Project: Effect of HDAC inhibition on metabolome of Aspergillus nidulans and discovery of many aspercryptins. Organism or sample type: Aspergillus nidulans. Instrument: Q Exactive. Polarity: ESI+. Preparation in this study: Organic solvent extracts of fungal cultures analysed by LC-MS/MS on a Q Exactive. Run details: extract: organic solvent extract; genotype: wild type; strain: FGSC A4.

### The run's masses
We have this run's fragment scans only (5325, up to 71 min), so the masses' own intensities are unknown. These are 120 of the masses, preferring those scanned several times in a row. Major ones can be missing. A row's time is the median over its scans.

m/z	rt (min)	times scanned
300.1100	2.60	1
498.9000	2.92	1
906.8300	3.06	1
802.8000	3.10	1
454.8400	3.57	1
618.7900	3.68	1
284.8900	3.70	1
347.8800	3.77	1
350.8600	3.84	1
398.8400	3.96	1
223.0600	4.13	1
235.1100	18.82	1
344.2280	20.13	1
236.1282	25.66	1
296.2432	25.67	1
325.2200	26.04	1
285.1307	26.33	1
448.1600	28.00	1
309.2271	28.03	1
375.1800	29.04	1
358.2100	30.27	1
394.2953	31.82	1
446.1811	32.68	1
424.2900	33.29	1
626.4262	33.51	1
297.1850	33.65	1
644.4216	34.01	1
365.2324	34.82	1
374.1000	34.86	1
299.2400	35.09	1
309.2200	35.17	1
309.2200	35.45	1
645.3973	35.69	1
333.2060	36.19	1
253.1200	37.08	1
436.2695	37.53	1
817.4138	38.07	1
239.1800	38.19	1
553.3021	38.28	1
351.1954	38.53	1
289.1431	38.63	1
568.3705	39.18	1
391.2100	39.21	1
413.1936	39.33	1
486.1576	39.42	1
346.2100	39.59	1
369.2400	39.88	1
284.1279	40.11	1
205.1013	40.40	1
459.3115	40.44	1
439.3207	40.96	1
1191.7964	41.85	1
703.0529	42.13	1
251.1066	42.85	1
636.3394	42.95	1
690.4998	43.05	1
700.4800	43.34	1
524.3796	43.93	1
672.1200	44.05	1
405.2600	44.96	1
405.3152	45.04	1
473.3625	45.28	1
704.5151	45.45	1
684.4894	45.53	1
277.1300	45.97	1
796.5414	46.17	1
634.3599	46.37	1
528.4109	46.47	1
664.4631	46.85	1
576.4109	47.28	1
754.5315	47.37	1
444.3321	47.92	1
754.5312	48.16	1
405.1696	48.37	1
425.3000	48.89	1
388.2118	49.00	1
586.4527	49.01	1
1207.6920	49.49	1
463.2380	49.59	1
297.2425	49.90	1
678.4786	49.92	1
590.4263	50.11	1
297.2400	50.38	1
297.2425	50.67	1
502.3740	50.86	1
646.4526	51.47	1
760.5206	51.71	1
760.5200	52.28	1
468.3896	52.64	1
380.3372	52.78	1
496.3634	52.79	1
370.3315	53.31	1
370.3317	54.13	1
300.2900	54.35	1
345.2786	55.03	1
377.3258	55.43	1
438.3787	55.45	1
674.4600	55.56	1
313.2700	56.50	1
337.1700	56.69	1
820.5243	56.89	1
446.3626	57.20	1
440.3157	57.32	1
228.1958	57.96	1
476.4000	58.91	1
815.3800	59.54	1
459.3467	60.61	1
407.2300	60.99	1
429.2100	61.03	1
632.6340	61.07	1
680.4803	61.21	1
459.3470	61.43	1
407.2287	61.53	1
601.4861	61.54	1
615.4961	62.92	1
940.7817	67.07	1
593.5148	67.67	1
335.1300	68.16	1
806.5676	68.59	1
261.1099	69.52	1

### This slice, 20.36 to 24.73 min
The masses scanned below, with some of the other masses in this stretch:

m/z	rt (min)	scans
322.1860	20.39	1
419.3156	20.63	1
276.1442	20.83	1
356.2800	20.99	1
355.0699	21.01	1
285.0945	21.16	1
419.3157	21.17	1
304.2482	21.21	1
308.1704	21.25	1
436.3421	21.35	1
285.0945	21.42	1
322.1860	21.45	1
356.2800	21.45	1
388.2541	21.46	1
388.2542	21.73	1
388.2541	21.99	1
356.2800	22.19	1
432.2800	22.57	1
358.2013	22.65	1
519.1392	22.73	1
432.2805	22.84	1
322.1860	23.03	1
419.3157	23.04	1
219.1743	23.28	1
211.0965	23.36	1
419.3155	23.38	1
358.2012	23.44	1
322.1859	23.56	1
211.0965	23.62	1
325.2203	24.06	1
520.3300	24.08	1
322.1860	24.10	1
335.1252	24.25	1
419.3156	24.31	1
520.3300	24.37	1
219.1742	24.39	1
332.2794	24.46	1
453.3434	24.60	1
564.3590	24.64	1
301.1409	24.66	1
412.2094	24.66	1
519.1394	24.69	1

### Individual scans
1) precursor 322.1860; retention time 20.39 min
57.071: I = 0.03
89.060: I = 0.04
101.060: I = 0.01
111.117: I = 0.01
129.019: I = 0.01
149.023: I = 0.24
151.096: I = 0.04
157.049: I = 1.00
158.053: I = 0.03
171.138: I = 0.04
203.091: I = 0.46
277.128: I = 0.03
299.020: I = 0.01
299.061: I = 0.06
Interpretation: Likely formula C14H24O7 ([M+NH4]+, ion C14H28NO7+).
Candidates for C14H24O7 [M+NH4]+, with the chance of each: CCCCOC(=O)CC(O)(CC(=O)OCC)C(=O)OCC: 0.14; triethyl 2-ethoxypropane-1,2,3-tricarboxylate, CCOC(=O)CC(CC(=O)OCC)(OCC)C(=O)OCC: 0.07; diethyl 2-(diethoxymethyl)-3-formylbutanedioate, CCOC(=O)C(C=O)C(C(=O)OCC)C(OCC)OCC: 0.05; none of these: 0.74
Peaks: m/z 149.023 C8H5O3+; m/z 157.049 C7H9O4+; m/z 203.091 C9H15O5+

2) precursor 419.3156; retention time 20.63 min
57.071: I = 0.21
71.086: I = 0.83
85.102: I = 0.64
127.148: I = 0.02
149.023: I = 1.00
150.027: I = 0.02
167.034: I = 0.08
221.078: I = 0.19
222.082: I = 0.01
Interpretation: Likely formula C26H42O4 ([M+H]+, ion C26H43O4+). Class: Benzene and substituted derivatives.
Peaks: m/z 57.071 C4H9+; m/z 71.086 C5H11+; m/z 85.102 C6H13+; m/z 149.023 C8H5O3+; m/z 167.034 C8H7O4+

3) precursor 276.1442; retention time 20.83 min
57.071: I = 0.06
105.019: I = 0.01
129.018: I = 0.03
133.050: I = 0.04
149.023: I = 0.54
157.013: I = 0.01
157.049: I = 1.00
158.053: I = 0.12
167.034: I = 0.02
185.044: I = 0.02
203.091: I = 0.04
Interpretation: Best ion formula, uncertain: C12H22NO6+.
Peaks: m/z 57.071 C4H9+; m/z 133.050 C5H9O4+; m/z 149.023 C8H5O3+; m/z 157.049 C7H9O4+

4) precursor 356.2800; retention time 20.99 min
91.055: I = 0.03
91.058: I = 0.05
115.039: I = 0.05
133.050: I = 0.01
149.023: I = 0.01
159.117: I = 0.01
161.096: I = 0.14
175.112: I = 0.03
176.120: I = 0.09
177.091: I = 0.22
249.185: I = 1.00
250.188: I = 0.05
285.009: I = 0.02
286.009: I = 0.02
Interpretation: Likely formula C20H34O4 ([M+NH4]+, ion C20H38NO4+). Much of the strong signal is not assigned to this ion.

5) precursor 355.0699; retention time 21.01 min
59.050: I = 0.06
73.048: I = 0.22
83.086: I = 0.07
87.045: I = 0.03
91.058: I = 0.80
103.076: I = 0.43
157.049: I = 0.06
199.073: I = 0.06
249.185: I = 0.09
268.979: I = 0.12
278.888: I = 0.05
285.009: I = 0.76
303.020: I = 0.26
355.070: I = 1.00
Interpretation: Fragments with one fitting formula: 103.076 C5H11O2+, 83.086 C6H11+, 59.050 C3H7O+. No formula scored well. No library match.

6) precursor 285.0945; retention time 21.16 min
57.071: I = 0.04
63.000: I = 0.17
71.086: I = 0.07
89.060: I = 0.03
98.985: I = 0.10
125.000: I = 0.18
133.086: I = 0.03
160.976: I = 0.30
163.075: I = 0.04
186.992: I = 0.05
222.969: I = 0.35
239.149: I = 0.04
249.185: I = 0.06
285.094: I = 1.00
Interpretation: Fragments with one fitting formula: 133.086 C6H13O3+, 89.060 C4H9O2+, 71.086 C5H11+. No formula scored well. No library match.

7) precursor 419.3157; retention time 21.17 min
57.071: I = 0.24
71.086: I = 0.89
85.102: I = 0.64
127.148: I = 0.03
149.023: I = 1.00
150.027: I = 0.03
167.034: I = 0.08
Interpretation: Likely formula C26H42O4 ([M+H]+, ion C26H43O4+). Class: Benzene and substituted derivatives.
Peaks: m/z 57.071 C4H9+; m/z 71.086 C5H11+; m/z 85.102 C6H13+; m/z 149.023 C8H5O3+; m/z 167.034 C8H7O4+

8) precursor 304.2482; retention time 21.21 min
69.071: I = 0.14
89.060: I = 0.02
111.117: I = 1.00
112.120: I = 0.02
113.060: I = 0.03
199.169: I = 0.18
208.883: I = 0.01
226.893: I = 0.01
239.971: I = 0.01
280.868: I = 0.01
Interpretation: Ion formula C16H34NO4+; adduct and structure open. Class: Carboxylic acids and derivatives.
Peaks: m/z 69.071 C5H9+; m/z 111.117 C8H15+; m/z 199.169 C12H23O2+

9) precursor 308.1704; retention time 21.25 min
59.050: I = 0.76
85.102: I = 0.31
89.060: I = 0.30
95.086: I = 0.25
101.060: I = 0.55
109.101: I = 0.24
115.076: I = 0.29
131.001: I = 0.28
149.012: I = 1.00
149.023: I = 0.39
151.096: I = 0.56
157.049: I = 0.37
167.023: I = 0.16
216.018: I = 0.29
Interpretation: Fragments with one fitting formula: 115.076 C6H11O2+, 109.101 C8H13+, 101.060 C5H9O2+, 95.086 C7H11+, 89.060 C4H9O2+, 85.102 C6H13+. No formula scored well. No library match.

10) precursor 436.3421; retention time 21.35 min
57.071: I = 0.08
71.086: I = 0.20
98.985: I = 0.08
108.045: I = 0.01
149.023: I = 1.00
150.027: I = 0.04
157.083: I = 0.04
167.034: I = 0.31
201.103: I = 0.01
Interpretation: Likely formula C26H42O4 ([M+NH4]+, ion C26H46NO4+). Class: Benzene and substituted derivatives.
Candidates for C26H42O4 [M+NH4]+, with the chance of each: Dinonyl phthalate, CCCCCCCCCOC(=O)c1ccccc1C(=O)OCCCCCCCCC: 0.11; Octyl decyl phthalate, CCCCCCCCCCOC(=O)c1ccccc1C(=O)OCCCCCCCC: 0.05; 1-O-heptyl 2-O-undecyl benzene-1,2-dicarboxylate, CCCCCCCCCCCOC(=O)c1ccccc1C(=O)OCCCCCCC: 0.04; bis(2-ethylheptyl) benzene-1,2-dicarboxylate, CCCCCC(CC)COC(=O)c1ccccc1C(=O)OCC(CC)CCCCC: 0.03; none of these: 0.77
Peaks: m/z 57.071 C4H9+; m/z 71.086 C5H11+; m/z 149.023 C8H5O3+; m/z 167.034 C8H7O4+

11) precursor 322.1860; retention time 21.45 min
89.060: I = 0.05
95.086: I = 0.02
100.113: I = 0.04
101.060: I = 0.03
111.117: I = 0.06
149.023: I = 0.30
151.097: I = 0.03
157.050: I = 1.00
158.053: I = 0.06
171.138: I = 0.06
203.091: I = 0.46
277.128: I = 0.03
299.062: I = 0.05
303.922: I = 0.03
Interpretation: Likely formula C14H24O7 ([M+NH4]+, ion C14H28NO7+). Class: Carboxylic acids and derivatives.
Candidates for C14H24O7 [M+NH4]+, with the chance of each: CCCCOC(=O)CC(O)(CC(=O)OCC)C(=O)OCC: 0.14; triethyl 2-ethoxypropane-1,2,3-tricarboxylate, CCOC(=O)CC(CC(=O)OCC)(OCC)C(=O)OCC: 0.07; diethyl 2-(diethoxymethyl)-3-formylbutanedioate, CCOC(=O)C(C=O)C(C(=O)OCC)C(OCC)OCC: 0.05; none of these: 0.74
Peaks: m/z 89.060 C4H9O2+; m/z 111.117 C8H15+; m/z 149.023 C8H5O3+; m/z 157.050 C7H9O4+; m/z 171.138 C10H19O2+; m/z 203.091 C9H15O5+

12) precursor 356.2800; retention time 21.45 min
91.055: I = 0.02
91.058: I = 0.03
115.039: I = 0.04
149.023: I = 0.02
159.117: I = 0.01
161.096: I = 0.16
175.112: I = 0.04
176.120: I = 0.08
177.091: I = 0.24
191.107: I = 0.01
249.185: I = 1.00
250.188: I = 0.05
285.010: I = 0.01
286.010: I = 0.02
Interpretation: Likely formula C20H34O4 ([M+NH4]+, ion C20H38NO4+). Much of the strong signal is not assigned to this ion.

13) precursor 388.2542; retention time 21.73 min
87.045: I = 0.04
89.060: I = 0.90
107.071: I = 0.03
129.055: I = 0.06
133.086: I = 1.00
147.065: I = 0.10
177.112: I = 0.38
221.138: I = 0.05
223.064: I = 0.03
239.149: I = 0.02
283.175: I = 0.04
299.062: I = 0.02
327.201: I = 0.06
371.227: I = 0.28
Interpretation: [M+NH4]+ of C16H34O9, probably Octaethylene glycol, OCCOCCOCCOCCOCCOCCOCCOCCO. Class: Organooxygen compounds.
Candidates for C16H34O9 [M+NH4]+, with the chance of each: Octaethylene glycol, OCCOCCOCCOCCOCCOCCOCCOCCO: 0.90; none of these: 0.10
Peaks: m/z 87.045 C4H7O2+; m/z 89.060 C4H9O2+ (*CCOCCO); m/z 129.055 C6H9O3+; m/z 133.086 C6H13O3+ (*CCOCCOCCO); m/z 147.065 C6H11O4+; m/z 177.112 C8H17O4+ (*CCOCCOCCOCCO); m/z 283.175 C12H27O7+ (*OCCOCCOCCOCCOCCOCCO); m/z 327.201 C14H31O8+ (*OCCOCCOCCOCCOCCOCCOCCO); m/z 371.227 C16H35O9+ loss of NH3

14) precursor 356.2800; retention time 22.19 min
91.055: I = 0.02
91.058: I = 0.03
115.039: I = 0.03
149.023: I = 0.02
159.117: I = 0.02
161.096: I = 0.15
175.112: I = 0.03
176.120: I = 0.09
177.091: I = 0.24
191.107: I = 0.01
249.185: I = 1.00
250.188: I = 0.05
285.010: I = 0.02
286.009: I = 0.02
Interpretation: Likely formula C20H34O4 ([M+NH4]+, ion C20H38NO4+). Much of the strong signal is not assigned to this ion.

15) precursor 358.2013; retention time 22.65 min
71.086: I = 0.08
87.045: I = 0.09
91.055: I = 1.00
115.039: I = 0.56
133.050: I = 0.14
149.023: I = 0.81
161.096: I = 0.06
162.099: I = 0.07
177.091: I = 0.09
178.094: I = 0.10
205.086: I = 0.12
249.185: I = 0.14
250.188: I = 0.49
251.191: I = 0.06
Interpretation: Ion formula C21H28NO4+; adduct and structure open.
Peaks: m/z 71.086 C5H11+; m/z 87.045 C4H7O2+; m/z 91.055 C7H7+; m/z 115.039 C5H7O3+; m/z 133.050 C5H9O4+; m/z 149.023 C8H5O3+; m/z 161.096 C11H13O+; m/z 177.091 C11H13O2+; m/z 205.086 C12H13O3+; m/z 249.185 C16H25O2+

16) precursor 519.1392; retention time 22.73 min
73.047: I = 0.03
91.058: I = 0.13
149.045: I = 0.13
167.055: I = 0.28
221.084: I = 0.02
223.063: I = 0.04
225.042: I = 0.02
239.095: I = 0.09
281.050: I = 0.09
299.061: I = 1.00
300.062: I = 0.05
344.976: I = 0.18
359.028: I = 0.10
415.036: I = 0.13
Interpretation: Likely siloxane background ion.

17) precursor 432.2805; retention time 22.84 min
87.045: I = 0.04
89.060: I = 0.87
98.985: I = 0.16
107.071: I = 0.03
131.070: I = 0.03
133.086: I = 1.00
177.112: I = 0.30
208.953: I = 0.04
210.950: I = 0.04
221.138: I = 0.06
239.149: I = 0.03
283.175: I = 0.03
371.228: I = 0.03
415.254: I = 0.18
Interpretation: [M+NH4]+ of C18H38O10, probably Nonaethylene glycol, OCCOCCOCCOCCOCCOCCOCCOCCOCCO. Class: Organooxygen compounds.
Candidates for C18H38O10 [M+NH4]+, with the chance of each: Nonaethylene glycol, OCCOCCOCCOCCOCCOCCOCCOCCOCCO: 0.87; none of these: 0.13
Peaks: m/z 87.045 C4H7O2+; m/z 89.060 C4H9O2+ (*CCOCCO); m/z 133.086 C6H13O3+ (*CCOCCOCCO); m/z 177.112 C8H17O4+ (*CCOCCOCCOCCO); m/z 221.138 C10H21O5+ (*CCOCCOCCOCCOCCO); m/z 415.254 C18H39O10+ loss of NH3

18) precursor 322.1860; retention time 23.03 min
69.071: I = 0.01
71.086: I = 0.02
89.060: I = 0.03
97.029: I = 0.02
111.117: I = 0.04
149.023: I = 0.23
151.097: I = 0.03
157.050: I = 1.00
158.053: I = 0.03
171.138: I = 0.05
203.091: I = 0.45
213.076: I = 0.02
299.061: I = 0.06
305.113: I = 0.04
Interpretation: Likely formula C14H24O7 ([M+NH4]+, ion C14H28NO7+).
Candidates for C14H24O7 [M+NH4]+, with the chance of each: CCCCOC(=O)CC(O)(CC(=O)OCC)C(=O)OCC: 0.14; triethyl 2-ethoxypropane-1,2,3-tricarboxylate, CCOC(=O)CC(CC(=O)OCC)(OCC)C(=O)OCC: 0.07; diethyl 2-(diethoxymethyl)-3-formylbutanedioate, CCOC(=O)C(C=O)C(C(=O)OCC)C(OCC)OCC: 0.05; none of these: 0.74
Peaks: m/z 149.023 C8H5O3+; m/z 157.050 C7H9O4+; m/z 171.138 C10H19O2+; m/z 203.091 C9H15O5+

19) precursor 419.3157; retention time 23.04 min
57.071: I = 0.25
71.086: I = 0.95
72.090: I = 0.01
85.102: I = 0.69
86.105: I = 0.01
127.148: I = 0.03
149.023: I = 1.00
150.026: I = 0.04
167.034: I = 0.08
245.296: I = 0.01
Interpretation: Ion formula C26H43O4+; adduct and structure open. Class: Benzene and substituted derivatives.
Peaks: m/z 57.071 C4H9+; m/z 71.086 C5H11+; m/z 85.102 C6H13+; m/z 149.023 C8H5O3+; m/z 167.034 C8H7O4+

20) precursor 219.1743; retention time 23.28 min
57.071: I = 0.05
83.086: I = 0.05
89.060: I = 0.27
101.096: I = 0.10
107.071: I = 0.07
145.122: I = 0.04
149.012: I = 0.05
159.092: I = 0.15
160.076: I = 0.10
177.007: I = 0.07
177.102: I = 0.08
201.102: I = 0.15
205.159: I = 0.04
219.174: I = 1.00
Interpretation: Best ion formula, uncertain: C15H23O+.

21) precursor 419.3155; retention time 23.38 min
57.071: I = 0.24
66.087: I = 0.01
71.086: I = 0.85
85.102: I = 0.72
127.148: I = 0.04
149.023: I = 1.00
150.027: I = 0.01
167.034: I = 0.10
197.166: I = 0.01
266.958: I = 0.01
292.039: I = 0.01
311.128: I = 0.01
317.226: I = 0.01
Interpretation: Likely formula C26H42O4 ([M+H]+, ion C26H43O4+). Class: Benzene and substituted derivatives.
Peaks: m/z 57.071 C4H9+; m/z 71.086 C5H11+; m/z 85.102 C6H13+; m/z 149.023 C8H5O3+; m/z 167.034 C8H7O4+

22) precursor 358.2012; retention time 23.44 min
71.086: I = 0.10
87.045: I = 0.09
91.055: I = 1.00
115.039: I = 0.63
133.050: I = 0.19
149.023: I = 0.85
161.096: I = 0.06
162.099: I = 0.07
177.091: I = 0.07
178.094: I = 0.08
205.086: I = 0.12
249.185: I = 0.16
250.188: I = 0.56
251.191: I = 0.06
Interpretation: Ion formula C21H28NO4+; adduct and structure open.
Peaks: m/z 71.086 C5H11+; m/z 87.045 C4H7O2+; m/z 91.055 C7H7+; m/z 115.039 C5H7O3+; m/z 133.050 C5H9O4+; m/z 149.023 C8H5O3+; m/z 161.096 C11H13O+; m/z 177.091 C11H13O2+; m/z 205.086 C12H13O3+; m/z 249.185 C16H25O2+

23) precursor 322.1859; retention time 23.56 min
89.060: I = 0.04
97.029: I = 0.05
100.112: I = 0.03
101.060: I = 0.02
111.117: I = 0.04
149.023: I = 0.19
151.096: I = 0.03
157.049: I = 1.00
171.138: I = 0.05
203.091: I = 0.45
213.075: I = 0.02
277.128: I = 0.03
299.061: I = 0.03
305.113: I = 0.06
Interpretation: Likely formula C14H24O7 ([M+NH4]+, ion C14H28NO7+).
Candidates for C14H24O7 [M+NH4]+, with the chance of each: CCCCOC(=O)CC(O)(CC(=O)OCC)C(=O)OCC: 0.14; triethyl 2-ethoxypropane-1,2,3-tricarboxylate, CCOC(=O)CC(CC(=O)OCC)(OCC)C(=O)OCC: 0.07; diethyl 2-(diethoxymethyl)-3-formylbutanedioate, CCOC(=O)C(C=O)C(C(=O)OCC)C(OCC)OCC: 0.05; none of these: 0.74
Peaks: m/z 97.029 C5H5O2+; m/z 111.117 C8H15+; m/z 149.023 C8H5O3+; m/z 157.049 C7H9O4+; m/z 171.138 C10H19O2+; m/z 203.091 C9H15O5+

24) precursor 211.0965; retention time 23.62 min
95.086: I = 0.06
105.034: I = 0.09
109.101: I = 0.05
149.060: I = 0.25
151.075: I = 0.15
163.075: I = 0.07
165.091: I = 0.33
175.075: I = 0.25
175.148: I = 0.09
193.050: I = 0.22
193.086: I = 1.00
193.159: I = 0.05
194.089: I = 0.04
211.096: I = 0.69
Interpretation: Likely formula C11H14O4 ([M+H]+, ion C11H15O4+).
Peaks: m/z 95.086 C7H11+; m/z 105.034 C7H5O+; m/z 109.101 C8H13+; m/z 149.060 C9H9O2+ loss of C2H6O2; m/z 151.075 C9H11O2+ loss of C2H4O2; m/z 163.075 C10H11O2+ loss of CH4O2; m/z 165.091 C10H13O2+ loss of CH2O2; m/z 175.075 C11H11O2+ loss of 2 H2O; m/z 193.086 C11H13O3+ loss of H2O; m/z 211.096 precursor

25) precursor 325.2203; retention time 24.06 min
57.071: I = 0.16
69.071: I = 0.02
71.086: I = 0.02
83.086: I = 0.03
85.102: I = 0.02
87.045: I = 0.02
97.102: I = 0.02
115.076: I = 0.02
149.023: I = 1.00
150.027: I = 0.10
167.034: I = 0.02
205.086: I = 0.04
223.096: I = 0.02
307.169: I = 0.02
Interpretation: Best ion formula, uncertain: C18H30NO4+. What was isolated is the M+1 isotope of that ion.

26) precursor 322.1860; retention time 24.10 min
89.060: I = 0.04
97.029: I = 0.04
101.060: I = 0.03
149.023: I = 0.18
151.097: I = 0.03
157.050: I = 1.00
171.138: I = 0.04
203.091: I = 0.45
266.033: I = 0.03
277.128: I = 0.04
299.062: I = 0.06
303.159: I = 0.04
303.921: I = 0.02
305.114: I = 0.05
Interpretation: Likely formula C14H24O7 ([M+NH4]+, ion C14H28NO7+).
Candidates for C14H24O7 [M+NH4]+, with the chance of each: CCCCOC(=O)CC(O)(CC(=O)OCC)C(=O)OCC: 0.14; triethyl 2-ethoxypropane-1,2,3-tricarboxylate, CCOC(=O)CC(CC(=O)OCC)(OCC)C(=O)OCC: 0.07; diethyl 2-(diethoxymethyl)-3-formylbutanedioate, CCOC(=O)C(C=O)C(C(=O)OCC)C(OCC)OCC: 0.05; none of these: 0.74
Peaks: m/z 149.023 C8H5O3+; m/z 157.050 C7H9O4+; m/z 203.091 C9H15O5+

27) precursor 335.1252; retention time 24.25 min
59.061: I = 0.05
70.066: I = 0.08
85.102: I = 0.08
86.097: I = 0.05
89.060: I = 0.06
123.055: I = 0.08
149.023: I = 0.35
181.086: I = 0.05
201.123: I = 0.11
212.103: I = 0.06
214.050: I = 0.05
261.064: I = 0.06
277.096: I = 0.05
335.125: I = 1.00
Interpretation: Fragments with one fitting formula: 123.055 C6H7N2O+, 89.060 C4H9O2+, 86.097 C5H12N+, 85.102 C6H13+, 70.066 C4H8N+. No formula scored well. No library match.

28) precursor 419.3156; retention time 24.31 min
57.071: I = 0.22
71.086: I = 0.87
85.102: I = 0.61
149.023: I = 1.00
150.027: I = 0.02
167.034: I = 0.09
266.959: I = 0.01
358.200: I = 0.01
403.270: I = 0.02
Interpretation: Likely formula C26H42O4 ([M+H]+, ion C26H43O4+). Class: Benzene and substituted derivatives.
Peaks: m/z 57.071 C4H9+; m/z 71.086 C5H11+; m/z 85.102 C6H13+; m/z 149.023 C8H5O3+; m/z 167.034 C8H7O4+

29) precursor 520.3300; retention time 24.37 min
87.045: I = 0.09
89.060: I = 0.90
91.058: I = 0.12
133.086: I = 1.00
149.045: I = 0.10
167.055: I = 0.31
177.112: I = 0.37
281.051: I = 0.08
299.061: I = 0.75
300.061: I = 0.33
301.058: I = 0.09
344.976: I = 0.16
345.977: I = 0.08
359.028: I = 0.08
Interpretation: Fragments with one fitting formula: 133.086 C6H13O3+, 89.060 C4H9O2+, 87.045 C4H7O2+. No formula scored well. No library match.

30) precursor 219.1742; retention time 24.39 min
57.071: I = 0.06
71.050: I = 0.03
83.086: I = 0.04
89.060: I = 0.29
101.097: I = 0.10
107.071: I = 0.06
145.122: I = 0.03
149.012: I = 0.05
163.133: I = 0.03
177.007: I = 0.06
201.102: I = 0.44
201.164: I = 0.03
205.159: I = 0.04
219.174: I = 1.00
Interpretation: Best ion formula, uncertain: C15H23O+.

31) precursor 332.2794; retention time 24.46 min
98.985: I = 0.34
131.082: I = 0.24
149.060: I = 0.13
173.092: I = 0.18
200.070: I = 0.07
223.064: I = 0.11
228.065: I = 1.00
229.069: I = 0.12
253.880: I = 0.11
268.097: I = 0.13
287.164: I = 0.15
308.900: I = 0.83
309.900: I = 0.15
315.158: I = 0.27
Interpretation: Best ion formula, uncertain: C18H38NO4+. Much of the strong signal is not assigned to this ion.

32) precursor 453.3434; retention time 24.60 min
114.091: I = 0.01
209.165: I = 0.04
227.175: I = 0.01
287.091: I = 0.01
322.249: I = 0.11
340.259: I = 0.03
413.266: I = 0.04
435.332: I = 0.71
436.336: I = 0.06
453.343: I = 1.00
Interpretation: Likely formula C24H44N4O4 ([M+H]+, ion C24H45N4O4+).

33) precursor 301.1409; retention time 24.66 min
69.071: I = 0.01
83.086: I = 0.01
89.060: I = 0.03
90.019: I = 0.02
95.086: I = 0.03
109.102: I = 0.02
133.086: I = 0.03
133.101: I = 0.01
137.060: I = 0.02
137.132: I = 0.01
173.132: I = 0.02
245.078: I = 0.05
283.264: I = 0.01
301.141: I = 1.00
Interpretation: Ion formula C16H22NaO4+; adduct and structure open.
Peaks: m/z 69.071 C5H9+; m/z 83.086 C6H11+; m/z 95.086 C7H11+; m/z 109.102 C8H13+; m/z 133.101 C10H13+; m/z 137.060 C8H9O2+; m/z 137.132 C10H17+; m/z 173.132 C13H17+; m/z 245.078 C12H14NaO4+ loss of C4H8; m/z 301.141 precursor

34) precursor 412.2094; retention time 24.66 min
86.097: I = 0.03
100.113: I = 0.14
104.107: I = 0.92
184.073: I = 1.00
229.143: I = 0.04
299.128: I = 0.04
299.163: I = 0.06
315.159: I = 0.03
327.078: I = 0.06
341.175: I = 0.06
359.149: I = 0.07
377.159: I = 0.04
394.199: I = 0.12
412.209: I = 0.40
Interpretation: A weak lead: LPC 9:1;O, C17H34NO8P, [M+H]+.
Peaks: m/z 100.113 C6H14N+; m/z 104.107 C5H14NO+; m/z 184.073 C5H15NO4P+; m/z 229.143 C12H21O4+; m/z 299.163 C12H28O6P+; m/z 341.175 C14H30O7P+ loss of C3H5NO; m/z 394.199 C17H33NO7P+ loss of H2O; m/z 412.209 precursor

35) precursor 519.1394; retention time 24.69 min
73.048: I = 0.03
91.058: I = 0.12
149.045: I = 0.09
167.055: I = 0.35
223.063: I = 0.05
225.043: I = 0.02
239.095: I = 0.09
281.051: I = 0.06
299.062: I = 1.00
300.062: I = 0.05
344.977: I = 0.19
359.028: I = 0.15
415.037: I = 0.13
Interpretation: Likely siloxane background ion.

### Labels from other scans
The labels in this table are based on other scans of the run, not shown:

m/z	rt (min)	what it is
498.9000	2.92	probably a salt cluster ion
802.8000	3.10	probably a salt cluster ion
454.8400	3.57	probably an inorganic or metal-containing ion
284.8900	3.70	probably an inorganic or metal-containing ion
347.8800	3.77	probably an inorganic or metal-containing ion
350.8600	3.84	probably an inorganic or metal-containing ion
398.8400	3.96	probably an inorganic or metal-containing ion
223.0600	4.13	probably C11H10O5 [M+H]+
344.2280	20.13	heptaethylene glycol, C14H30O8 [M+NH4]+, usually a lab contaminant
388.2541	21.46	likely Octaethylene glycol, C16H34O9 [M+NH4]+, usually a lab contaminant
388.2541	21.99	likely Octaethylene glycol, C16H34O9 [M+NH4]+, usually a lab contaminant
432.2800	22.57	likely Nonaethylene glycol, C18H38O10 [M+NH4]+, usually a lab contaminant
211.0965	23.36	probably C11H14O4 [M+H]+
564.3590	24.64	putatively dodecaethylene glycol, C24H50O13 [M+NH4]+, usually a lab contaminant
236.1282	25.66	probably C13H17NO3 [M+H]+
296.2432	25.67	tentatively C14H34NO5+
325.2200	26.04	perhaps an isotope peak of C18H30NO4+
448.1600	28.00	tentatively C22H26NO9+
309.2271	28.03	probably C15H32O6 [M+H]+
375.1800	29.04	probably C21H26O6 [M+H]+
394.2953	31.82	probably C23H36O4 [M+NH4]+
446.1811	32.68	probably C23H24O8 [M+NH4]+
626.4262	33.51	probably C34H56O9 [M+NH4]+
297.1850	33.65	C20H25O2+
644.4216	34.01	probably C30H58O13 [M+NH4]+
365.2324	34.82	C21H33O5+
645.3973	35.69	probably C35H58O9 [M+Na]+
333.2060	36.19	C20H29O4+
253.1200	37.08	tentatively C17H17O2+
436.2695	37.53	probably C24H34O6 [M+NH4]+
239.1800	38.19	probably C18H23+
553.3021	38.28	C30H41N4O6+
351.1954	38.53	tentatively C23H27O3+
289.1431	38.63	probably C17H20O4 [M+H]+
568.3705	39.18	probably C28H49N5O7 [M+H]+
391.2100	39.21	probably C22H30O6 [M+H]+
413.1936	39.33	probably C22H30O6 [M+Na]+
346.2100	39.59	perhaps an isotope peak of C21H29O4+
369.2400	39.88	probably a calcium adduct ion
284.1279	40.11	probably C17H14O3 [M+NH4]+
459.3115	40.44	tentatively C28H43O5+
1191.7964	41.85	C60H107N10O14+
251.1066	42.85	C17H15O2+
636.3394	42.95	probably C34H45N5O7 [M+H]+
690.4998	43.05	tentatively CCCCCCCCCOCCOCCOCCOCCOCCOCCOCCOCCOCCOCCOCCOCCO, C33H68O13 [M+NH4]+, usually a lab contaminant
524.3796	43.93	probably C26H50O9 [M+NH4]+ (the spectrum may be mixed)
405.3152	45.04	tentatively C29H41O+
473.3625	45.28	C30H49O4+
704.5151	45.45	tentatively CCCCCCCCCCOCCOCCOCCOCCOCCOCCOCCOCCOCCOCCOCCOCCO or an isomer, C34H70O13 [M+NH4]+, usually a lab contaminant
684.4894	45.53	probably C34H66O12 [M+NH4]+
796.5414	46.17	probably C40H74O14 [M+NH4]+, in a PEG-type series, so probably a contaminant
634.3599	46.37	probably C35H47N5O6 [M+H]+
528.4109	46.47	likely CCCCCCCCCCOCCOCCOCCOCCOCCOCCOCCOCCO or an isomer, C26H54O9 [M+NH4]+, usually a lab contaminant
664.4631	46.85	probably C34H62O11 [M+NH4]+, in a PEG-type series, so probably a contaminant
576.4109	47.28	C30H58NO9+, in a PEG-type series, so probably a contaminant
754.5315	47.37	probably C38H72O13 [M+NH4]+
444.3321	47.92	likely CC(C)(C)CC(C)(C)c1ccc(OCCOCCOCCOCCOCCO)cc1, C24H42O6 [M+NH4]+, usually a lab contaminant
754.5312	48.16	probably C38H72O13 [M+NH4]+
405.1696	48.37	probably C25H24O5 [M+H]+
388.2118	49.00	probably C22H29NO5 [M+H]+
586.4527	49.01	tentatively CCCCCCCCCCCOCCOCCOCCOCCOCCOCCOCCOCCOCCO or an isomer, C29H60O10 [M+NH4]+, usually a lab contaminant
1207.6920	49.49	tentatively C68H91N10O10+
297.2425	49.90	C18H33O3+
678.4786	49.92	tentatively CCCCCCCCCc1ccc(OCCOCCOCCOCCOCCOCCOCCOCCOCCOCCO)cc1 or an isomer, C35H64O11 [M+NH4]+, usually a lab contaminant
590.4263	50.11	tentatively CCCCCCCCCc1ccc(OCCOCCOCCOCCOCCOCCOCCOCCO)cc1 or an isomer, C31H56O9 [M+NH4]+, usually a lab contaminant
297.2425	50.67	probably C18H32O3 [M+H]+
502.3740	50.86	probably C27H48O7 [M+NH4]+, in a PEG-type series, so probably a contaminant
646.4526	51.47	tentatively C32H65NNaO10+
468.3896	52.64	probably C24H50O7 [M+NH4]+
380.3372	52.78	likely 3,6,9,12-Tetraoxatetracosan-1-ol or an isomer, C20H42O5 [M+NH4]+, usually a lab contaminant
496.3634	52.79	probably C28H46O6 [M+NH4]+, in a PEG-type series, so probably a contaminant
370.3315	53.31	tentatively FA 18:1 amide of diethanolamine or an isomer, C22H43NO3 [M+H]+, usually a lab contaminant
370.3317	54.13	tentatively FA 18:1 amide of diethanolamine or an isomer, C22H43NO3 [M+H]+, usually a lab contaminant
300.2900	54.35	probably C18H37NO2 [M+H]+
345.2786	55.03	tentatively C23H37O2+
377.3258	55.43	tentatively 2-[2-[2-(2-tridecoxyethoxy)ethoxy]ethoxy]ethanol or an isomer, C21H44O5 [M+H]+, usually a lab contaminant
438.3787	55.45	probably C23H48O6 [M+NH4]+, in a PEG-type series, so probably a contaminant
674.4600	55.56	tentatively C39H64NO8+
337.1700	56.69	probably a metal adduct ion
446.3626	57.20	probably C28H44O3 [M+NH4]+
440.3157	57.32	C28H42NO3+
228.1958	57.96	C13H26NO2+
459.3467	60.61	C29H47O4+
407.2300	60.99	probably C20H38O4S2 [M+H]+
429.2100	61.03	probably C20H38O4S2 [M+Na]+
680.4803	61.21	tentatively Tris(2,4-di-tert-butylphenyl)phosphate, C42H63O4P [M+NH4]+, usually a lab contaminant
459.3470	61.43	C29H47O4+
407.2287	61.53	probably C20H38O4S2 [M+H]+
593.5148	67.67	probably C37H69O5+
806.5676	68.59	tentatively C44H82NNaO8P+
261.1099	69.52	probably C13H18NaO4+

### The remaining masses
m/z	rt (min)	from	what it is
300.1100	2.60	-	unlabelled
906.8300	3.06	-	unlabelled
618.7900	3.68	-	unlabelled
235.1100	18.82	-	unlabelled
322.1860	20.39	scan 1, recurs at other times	probably C14H24O7 [M+NH4]+ (perhaps background, or a peak's tail)
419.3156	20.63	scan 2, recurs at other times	probably C26H42O4 [M+H]+ (perhaps background, or a peak's tail)
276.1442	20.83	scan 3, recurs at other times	tentatively C12H22NO6+ (perhaps background, or a peak's tail)
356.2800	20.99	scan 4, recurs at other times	probably C20H34O4 [M+NH4]+ (the spectrum may be mixed) (perhaps background, or a peak's tail)
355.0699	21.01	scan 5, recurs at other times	unlabelled (perhaps background, or a peak's tail)
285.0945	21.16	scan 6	unlabelled
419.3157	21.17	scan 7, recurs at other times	probably C26H42O4 [M+H]+ (perhaps background, or a peak's tail)
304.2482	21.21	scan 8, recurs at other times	C16H34NO4+ (perhaps background, or a peak's tail)
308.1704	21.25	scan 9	unlabelled
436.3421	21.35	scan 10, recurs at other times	probably C26H42O4 [M+NH4]+ (perhaps background, or a peak's tail)
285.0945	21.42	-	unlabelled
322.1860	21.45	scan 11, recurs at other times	probably C14H24O7 [M+NH4]+ (perhaps background, or a peak's tail)
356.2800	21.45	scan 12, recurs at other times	probably C20H34O4 [M+NH4]+ (the spectrum may be mixed) (perhaps background, or a peak's tail)
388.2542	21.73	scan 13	likely Octaethylene glycol, C16H34O9 [M+NH4]+, usually a lab contaminant
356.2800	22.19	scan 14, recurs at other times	probably C20H34O4 [M+NH4]+ (the spectrum may be mixed) (perhaps background, or a peak's tail)
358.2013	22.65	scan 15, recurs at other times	C21H28NO4+ (perhaps background, or a peak's tail)
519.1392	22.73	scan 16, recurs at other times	probably a siloxane background ion (perhaps background, or a peak's tail)
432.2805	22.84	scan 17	likely Nonaethylene glycol, C18H38O10 [M+NH4]+, usually a lab contaminant
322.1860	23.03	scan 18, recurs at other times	probably C14H24O7 [M+NH4]+ (perhaps background, or a peak's tail)
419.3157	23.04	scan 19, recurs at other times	C26H43O4+ (perhaps background, or a peak's tail)
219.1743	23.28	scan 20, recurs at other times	tentatively C15H23O+ (perhaps background, or a peak's tail)
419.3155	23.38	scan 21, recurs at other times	probably C26H42O4 [M+H]+ (perhaps background, or a peak's tail)
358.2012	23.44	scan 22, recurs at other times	C21H28NO4+ (perhaps background, or a peak's tail)
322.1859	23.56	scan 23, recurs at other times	probably C14H24O7 [M+NH4]+ (perhaps background, or a peak's tail)
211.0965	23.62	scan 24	probably C11H14O4 [M+H]+
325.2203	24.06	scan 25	perhaps an isotope peak of C18H30NO4+
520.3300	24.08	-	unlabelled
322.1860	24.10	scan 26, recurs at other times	probably C14H24O7 [M+NH4]+ (perhaps background, or a peak's tail)
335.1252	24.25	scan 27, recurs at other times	unlabelled (perhaps background, or a peak's tail)
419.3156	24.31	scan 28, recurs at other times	probably C26H42O4 [M+H]+ (perhaps background, or a peak's tail)
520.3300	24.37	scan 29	unlabelled
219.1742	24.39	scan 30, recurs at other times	tentatively C15H23O+ (perhaps background, or a peak's tail)
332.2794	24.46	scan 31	tentatively C18H38NO4+ (the spectrum may be mixed)
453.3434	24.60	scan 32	probably C24H44N4O4 [M+H]+
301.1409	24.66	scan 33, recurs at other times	C16H22NaO4+ (perhaps background, or a peak's tail)
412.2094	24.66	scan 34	tentatively LPC 9:1;O, C17H34NO8P [M+H]+
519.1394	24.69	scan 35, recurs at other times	probably a siloxane background ion (perhaps background, or a peak's tail)
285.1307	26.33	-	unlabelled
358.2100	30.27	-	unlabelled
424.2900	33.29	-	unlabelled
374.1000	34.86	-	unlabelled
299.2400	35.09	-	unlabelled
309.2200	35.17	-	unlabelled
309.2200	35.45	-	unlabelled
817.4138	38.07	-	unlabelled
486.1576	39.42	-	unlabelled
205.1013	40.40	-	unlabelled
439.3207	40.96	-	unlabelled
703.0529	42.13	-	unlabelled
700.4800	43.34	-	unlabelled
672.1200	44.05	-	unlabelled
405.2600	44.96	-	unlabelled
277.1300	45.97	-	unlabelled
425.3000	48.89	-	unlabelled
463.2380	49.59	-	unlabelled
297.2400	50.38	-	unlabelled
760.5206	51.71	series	likely a PEG-type polymer or detergent, one of a series 44.026 Da apart in neutral mass
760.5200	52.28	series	likely a PEG-type polymer or detergent, one of a series 44.026 Da apart in neutral mass
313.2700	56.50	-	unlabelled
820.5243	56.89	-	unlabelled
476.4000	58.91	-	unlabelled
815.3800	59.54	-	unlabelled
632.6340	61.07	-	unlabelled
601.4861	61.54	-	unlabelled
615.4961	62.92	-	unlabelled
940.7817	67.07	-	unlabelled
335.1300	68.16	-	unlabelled